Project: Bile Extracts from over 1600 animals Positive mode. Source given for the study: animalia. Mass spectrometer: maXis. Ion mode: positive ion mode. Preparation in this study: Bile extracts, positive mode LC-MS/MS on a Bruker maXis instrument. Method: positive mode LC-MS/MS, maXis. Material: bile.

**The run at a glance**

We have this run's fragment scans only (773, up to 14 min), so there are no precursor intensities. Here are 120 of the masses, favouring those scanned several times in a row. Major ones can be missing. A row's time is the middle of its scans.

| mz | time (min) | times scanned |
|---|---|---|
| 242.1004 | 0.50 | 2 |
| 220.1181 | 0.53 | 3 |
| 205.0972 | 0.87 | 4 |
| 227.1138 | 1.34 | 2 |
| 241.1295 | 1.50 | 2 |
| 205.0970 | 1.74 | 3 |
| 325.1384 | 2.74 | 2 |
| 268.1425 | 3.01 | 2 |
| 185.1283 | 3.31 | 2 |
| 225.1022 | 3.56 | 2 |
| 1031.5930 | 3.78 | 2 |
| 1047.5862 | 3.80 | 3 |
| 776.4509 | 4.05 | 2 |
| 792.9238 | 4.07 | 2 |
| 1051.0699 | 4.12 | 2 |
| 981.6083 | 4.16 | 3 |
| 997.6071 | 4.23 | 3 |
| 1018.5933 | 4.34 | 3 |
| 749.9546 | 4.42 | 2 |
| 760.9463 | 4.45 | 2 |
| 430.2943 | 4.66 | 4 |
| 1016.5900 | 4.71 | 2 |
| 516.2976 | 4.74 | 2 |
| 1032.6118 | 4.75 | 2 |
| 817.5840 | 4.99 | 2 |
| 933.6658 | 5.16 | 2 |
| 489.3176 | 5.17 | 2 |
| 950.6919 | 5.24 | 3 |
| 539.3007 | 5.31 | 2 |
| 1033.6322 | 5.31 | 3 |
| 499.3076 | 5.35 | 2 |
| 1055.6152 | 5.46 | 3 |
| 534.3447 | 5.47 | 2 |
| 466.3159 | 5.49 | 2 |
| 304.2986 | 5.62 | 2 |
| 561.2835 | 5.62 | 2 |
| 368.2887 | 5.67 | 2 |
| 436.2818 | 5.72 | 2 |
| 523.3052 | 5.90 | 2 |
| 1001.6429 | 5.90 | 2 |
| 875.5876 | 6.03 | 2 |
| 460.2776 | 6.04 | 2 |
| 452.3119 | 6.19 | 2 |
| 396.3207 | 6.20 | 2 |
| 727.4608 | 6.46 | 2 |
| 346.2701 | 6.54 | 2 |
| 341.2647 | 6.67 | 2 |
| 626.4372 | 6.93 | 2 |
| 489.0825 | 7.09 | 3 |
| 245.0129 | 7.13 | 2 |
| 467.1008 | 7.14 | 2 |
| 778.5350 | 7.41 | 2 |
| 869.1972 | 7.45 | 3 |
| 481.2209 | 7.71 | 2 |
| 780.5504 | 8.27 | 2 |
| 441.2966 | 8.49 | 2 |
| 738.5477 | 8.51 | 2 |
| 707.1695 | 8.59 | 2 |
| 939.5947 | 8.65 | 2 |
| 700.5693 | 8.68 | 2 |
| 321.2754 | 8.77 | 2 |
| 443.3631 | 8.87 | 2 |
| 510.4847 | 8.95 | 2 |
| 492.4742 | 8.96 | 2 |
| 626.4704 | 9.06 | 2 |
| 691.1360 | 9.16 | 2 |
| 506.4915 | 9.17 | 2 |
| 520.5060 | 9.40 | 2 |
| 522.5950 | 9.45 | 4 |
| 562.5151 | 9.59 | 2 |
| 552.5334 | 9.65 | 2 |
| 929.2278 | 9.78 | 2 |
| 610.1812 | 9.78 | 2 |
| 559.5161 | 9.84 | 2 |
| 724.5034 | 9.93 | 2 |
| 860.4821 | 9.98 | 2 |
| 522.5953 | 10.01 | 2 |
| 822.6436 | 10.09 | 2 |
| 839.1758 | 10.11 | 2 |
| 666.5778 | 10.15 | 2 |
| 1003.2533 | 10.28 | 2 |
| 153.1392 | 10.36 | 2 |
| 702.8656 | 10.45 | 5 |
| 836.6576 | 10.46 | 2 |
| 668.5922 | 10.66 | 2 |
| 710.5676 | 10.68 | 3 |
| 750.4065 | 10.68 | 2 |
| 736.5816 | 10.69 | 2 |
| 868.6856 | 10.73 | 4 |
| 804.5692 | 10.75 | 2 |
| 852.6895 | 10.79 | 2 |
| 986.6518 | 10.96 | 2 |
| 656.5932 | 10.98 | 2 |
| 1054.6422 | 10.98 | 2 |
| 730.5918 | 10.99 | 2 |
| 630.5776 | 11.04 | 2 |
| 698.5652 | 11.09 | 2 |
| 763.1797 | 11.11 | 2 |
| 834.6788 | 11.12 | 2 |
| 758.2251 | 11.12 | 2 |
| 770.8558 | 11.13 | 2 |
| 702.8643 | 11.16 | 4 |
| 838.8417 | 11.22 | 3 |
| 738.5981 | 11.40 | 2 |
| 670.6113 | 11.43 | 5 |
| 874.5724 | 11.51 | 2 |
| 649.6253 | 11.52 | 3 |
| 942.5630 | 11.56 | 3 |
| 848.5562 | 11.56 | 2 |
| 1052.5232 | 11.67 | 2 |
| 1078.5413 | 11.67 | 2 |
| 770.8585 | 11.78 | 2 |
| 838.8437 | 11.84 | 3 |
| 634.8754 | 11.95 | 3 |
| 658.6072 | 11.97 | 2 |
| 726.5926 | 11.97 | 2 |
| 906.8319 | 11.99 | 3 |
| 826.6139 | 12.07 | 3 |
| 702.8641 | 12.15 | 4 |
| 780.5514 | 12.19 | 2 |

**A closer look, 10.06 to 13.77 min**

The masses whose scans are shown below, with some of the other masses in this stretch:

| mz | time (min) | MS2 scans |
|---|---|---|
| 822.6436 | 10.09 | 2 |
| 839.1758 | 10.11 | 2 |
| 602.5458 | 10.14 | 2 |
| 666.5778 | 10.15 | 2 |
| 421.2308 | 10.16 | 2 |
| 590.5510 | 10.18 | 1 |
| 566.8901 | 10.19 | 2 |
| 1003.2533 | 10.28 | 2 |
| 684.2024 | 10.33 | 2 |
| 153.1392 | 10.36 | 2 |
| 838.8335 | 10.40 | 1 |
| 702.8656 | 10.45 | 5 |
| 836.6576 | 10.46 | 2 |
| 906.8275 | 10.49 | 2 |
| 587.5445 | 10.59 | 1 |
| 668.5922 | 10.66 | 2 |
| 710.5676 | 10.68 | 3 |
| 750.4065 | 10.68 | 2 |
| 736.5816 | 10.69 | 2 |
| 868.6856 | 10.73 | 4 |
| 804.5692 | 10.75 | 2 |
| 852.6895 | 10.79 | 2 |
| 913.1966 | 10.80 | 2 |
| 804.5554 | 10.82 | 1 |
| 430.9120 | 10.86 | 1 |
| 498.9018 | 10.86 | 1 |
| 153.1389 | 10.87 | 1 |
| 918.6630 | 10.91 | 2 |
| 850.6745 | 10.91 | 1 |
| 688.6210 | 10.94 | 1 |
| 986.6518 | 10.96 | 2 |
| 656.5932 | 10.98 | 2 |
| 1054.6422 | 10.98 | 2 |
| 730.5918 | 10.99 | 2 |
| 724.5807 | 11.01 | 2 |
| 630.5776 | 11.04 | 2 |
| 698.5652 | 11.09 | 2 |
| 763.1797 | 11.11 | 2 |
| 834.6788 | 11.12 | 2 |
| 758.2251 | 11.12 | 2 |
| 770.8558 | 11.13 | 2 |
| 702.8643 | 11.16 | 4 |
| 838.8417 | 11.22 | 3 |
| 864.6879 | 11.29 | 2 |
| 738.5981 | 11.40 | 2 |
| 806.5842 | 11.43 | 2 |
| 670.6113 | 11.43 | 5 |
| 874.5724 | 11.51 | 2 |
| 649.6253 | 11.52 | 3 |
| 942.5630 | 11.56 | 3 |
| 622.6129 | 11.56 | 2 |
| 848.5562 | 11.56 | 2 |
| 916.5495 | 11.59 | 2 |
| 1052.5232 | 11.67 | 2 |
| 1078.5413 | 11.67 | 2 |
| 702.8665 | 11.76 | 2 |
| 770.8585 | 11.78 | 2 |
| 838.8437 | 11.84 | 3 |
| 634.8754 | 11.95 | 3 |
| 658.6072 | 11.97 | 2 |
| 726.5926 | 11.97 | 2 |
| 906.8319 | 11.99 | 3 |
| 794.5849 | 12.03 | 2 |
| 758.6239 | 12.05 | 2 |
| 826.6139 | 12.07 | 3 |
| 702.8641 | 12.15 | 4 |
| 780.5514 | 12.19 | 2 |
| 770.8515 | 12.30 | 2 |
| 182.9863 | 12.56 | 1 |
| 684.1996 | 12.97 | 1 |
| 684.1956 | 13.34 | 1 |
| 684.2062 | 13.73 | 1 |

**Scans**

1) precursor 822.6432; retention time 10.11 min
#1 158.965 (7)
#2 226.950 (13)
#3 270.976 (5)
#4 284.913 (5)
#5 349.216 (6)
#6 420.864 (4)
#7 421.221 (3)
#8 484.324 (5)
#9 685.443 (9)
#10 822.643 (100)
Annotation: Best ion formula, uncertain: C46H89NNaO9+. This ion alone may not settle the call.

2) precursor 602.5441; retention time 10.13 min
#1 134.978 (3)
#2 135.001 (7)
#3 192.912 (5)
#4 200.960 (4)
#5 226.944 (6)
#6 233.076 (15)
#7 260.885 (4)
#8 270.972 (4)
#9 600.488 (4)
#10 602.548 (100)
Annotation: Best ion formula, uncertain: C37H73NNaO3+. This ion alone may not settle the call.

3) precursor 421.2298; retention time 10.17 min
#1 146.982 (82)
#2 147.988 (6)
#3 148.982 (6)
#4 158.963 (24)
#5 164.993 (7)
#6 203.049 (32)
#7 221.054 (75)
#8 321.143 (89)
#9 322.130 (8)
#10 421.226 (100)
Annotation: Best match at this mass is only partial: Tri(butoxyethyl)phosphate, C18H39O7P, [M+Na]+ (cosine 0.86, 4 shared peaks).

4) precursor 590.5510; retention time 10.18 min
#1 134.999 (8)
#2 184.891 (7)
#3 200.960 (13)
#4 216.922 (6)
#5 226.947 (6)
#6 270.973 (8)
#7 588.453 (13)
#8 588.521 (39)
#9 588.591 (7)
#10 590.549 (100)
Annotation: Likely inorganic or metal-containing ion.

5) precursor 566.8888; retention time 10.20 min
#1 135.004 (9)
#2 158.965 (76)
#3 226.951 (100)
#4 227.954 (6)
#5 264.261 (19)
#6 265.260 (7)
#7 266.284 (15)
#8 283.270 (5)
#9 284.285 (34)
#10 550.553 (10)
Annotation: Likely salt cluster ion.

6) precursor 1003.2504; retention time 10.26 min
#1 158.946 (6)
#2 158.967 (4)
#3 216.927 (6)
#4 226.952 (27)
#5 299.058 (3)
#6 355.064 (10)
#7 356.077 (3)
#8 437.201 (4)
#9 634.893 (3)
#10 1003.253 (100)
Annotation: Likely siloxane background ion. This scan alone may not settle the call.

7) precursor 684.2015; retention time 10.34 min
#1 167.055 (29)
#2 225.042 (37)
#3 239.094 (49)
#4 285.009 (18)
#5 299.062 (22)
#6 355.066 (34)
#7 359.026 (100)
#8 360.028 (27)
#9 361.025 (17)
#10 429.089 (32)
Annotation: Likely siloxane background ion.

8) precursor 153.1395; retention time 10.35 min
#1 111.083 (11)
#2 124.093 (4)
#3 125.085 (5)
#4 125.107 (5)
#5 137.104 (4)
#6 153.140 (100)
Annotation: Ion formula C9H17N2+; adduct and structure open. This scan alone may not settle the call.

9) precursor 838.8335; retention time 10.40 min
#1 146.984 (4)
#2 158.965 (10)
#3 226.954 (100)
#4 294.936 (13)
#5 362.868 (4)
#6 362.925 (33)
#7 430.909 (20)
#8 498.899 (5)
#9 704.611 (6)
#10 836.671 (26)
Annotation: Likely salt cluster ion.

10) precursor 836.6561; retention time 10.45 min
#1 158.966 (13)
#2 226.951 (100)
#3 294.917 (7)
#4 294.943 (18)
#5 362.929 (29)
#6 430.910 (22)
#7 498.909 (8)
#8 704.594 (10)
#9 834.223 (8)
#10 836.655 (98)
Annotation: Ion formula C47H91NNaO9+; adduct and structure open. This ion alone may not settle the call. Much of the strong signal is not assigned to this ion.

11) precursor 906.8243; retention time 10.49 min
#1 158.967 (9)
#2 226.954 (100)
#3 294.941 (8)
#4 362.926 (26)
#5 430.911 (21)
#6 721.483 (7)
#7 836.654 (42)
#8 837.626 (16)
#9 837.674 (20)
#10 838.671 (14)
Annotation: Likely salt cluster ion. This scan alone may not settle the call.

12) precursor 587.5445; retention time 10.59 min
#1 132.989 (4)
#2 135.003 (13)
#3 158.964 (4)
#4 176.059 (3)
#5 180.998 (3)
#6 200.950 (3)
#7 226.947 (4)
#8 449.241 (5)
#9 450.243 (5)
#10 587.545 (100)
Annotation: Likely inorganic or metal-containing ion. This scan alone may not settle the call.

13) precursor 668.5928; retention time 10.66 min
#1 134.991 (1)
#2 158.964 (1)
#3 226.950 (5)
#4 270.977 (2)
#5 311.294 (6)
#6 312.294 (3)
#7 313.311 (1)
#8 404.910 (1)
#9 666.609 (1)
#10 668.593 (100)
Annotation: Likely inorganic or metal-containing ion.

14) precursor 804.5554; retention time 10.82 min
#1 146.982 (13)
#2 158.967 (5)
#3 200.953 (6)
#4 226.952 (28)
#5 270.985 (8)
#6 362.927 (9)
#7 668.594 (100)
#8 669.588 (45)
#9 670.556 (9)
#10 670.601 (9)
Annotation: Probably PC 38:7, C46H78NO8P, as [M+H]+. This scan alone may not settle the call.

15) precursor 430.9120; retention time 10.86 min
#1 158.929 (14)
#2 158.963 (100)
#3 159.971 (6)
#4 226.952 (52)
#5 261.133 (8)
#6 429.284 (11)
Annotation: Likely salt cluster ion.

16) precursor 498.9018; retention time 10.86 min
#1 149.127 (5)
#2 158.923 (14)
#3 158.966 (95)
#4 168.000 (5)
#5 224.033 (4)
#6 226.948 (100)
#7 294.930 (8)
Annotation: Likely salt cluster ion.

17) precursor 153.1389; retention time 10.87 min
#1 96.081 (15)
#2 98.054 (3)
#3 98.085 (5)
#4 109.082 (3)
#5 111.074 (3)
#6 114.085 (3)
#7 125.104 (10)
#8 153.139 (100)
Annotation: Ion formula C9H17N2+; adduct and structure open.

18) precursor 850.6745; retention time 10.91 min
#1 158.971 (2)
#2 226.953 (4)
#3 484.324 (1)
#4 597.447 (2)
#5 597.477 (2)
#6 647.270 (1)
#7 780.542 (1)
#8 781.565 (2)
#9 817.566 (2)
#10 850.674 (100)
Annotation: Best ion formula, uncertain: C50H93NO7P+. This scan alone may not settle the call.

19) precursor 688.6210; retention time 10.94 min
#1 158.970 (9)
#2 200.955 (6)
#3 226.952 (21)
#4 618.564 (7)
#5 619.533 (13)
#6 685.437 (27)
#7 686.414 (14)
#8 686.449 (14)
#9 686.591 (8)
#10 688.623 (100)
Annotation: Ion formula C42H83NNaO4+; adduct and structure open. This ion alone may not settle the call.

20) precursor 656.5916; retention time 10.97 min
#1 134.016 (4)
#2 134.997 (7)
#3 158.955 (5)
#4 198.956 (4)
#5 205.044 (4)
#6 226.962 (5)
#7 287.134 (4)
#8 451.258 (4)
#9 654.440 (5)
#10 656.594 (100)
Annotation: Ion formula C41H79NNaO3+; adduct and structure open. This ion alone may not settle the call.

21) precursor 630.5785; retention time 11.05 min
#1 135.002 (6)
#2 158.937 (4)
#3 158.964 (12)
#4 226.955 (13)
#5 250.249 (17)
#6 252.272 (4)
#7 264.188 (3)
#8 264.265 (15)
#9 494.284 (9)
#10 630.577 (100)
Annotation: Best ion formula, uncertain: C41H76NO3+. This scan alone may not settle the call.

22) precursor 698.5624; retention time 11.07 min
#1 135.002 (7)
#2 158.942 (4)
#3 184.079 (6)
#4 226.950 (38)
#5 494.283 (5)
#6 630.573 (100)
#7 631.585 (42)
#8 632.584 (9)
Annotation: Likely inorganic or metal-containing ion.

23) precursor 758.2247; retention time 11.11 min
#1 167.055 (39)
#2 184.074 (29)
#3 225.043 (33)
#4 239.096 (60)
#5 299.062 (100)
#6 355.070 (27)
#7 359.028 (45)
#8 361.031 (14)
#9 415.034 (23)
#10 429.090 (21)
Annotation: Likely siloxane background ion.

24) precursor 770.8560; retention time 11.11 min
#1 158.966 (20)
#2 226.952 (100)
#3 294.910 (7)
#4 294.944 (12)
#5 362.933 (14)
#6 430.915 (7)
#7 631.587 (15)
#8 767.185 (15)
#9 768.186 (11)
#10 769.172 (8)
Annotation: Likely salt cluster ion. This scan alone may not settle the call.

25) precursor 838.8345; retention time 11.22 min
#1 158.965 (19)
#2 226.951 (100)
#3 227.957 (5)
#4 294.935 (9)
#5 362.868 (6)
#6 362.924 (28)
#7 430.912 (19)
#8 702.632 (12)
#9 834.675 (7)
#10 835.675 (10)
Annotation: Likely salt cluster ion.

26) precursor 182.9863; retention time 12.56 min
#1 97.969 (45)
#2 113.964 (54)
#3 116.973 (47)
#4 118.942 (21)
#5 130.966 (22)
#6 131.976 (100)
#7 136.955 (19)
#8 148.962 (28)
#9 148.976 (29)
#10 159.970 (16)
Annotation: Likely inorganic or metal-containing ion. This scan alone may not settle the call.

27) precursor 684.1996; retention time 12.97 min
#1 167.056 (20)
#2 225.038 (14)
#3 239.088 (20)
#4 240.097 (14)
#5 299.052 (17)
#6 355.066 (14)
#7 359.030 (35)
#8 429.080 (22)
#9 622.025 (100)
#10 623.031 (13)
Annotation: Likely siloxane background ion. This scan alone may not settle the call.

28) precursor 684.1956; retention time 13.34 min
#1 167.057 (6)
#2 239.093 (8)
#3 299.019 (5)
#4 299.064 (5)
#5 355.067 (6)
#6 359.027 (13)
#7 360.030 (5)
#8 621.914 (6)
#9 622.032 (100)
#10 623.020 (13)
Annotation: Likely siloxane background ion. This scan alone may not settle the call.

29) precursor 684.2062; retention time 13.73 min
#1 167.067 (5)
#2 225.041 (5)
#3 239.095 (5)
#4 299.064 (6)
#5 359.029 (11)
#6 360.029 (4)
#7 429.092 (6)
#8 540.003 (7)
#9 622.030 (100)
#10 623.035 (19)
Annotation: Likely siloxane background ion. This scan alone may not settle the call.

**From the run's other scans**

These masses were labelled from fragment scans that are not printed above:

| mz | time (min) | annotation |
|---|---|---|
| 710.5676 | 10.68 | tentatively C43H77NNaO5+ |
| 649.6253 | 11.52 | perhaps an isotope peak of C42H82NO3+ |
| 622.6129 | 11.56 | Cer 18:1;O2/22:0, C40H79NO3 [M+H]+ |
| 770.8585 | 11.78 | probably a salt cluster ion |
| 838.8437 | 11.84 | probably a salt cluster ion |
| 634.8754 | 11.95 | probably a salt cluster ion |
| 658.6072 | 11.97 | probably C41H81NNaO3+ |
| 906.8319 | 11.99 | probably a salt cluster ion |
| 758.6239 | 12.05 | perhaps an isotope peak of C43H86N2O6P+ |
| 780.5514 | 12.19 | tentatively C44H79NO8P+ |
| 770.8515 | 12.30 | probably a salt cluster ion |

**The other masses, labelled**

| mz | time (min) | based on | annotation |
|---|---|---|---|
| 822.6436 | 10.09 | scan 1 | tentatively C46H89NNaO9+ |
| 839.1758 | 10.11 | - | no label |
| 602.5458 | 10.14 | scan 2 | tentatively C37H73NNaO3+ |
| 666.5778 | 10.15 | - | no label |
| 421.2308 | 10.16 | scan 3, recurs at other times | no label (perhaps background, or a peak's tail) |
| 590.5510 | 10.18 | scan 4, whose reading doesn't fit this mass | no label |
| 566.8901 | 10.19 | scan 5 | probably a salt cluster ion |
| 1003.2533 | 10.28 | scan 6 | probably a siloxane background ion |
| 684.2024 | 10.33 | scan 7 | probably a siloxane background ion |
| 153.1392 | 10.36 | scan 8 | probably C9H17N2+ |
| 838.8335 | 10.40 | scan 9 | probably a salt cluster ion |
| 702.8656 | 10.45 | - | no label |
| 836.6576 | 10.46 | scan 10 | probably C47H91NNaO9+ (the spectrum may be mixed) |
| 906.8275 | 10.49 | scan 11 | probably a salt cluster ion |
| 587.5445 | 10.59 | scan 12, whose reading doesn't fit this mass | no label |
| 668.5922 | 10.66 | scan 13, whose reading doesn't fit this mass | no label |
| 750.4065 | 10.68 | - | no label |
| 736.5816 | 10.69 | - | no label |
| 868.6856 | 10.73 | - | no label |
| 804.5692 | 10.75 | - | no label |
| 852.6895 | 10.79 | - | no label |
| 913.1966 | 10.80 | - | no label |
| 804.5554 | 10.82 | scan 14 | likely PC 38:7, C46H78NO8P [M+H]+ |
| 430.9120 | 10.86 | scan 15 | probably a salt cluster ion |
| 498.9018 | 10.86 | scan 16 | probably a salt cluster ion |
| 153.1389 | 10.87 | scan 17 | probably C9H17N2+ |
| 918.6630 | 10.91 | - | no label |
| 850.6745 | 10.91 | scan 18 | tentatively C50H93NO7P+ |
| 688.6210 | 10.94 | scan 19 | probably C42H83NNaO4+ |
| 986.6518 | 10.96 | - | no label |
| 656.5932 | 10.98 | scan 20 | probably C41H79NNaO3+ |
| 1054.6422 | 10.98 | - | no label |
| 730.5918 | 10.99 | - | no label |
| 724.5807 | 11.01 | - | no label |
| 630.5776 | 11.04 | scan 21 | tentatively C41H76NO3+ |
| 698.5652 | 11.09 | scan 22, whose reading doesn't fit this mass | no label |
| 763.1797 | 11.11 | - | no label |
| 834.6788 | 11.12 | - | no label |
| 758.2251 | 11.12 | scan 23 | probably a siloxane background ion |
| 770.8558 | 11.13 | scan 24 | probably a salt cluster ion |
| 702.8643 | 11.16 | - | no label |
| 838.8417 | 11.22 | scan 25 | probably a salt cluster ion |
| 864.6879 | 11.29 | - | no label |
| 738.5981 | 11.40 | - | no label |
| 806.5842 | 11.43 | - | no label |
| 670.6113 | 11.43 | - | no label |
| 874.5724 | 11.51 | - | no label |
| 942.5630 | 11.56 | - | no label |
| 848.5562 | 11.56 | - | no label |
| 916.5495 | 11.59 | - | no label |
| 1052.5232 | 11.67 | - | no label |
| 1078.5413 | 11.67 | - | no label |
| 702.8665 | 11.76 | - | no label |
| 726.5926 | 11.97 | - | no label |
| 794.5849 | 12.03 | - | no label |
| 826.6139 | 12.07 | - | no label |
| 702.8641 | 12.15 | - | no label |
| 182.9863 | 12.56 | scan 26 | probably an inorganic or metal-containing ion |
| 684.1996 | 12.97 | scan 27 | probably a siloxane background ion |
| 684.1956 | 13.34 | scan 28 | probably a siloxane background ion |
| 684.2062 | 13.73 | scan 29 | probably a siloxane background ion |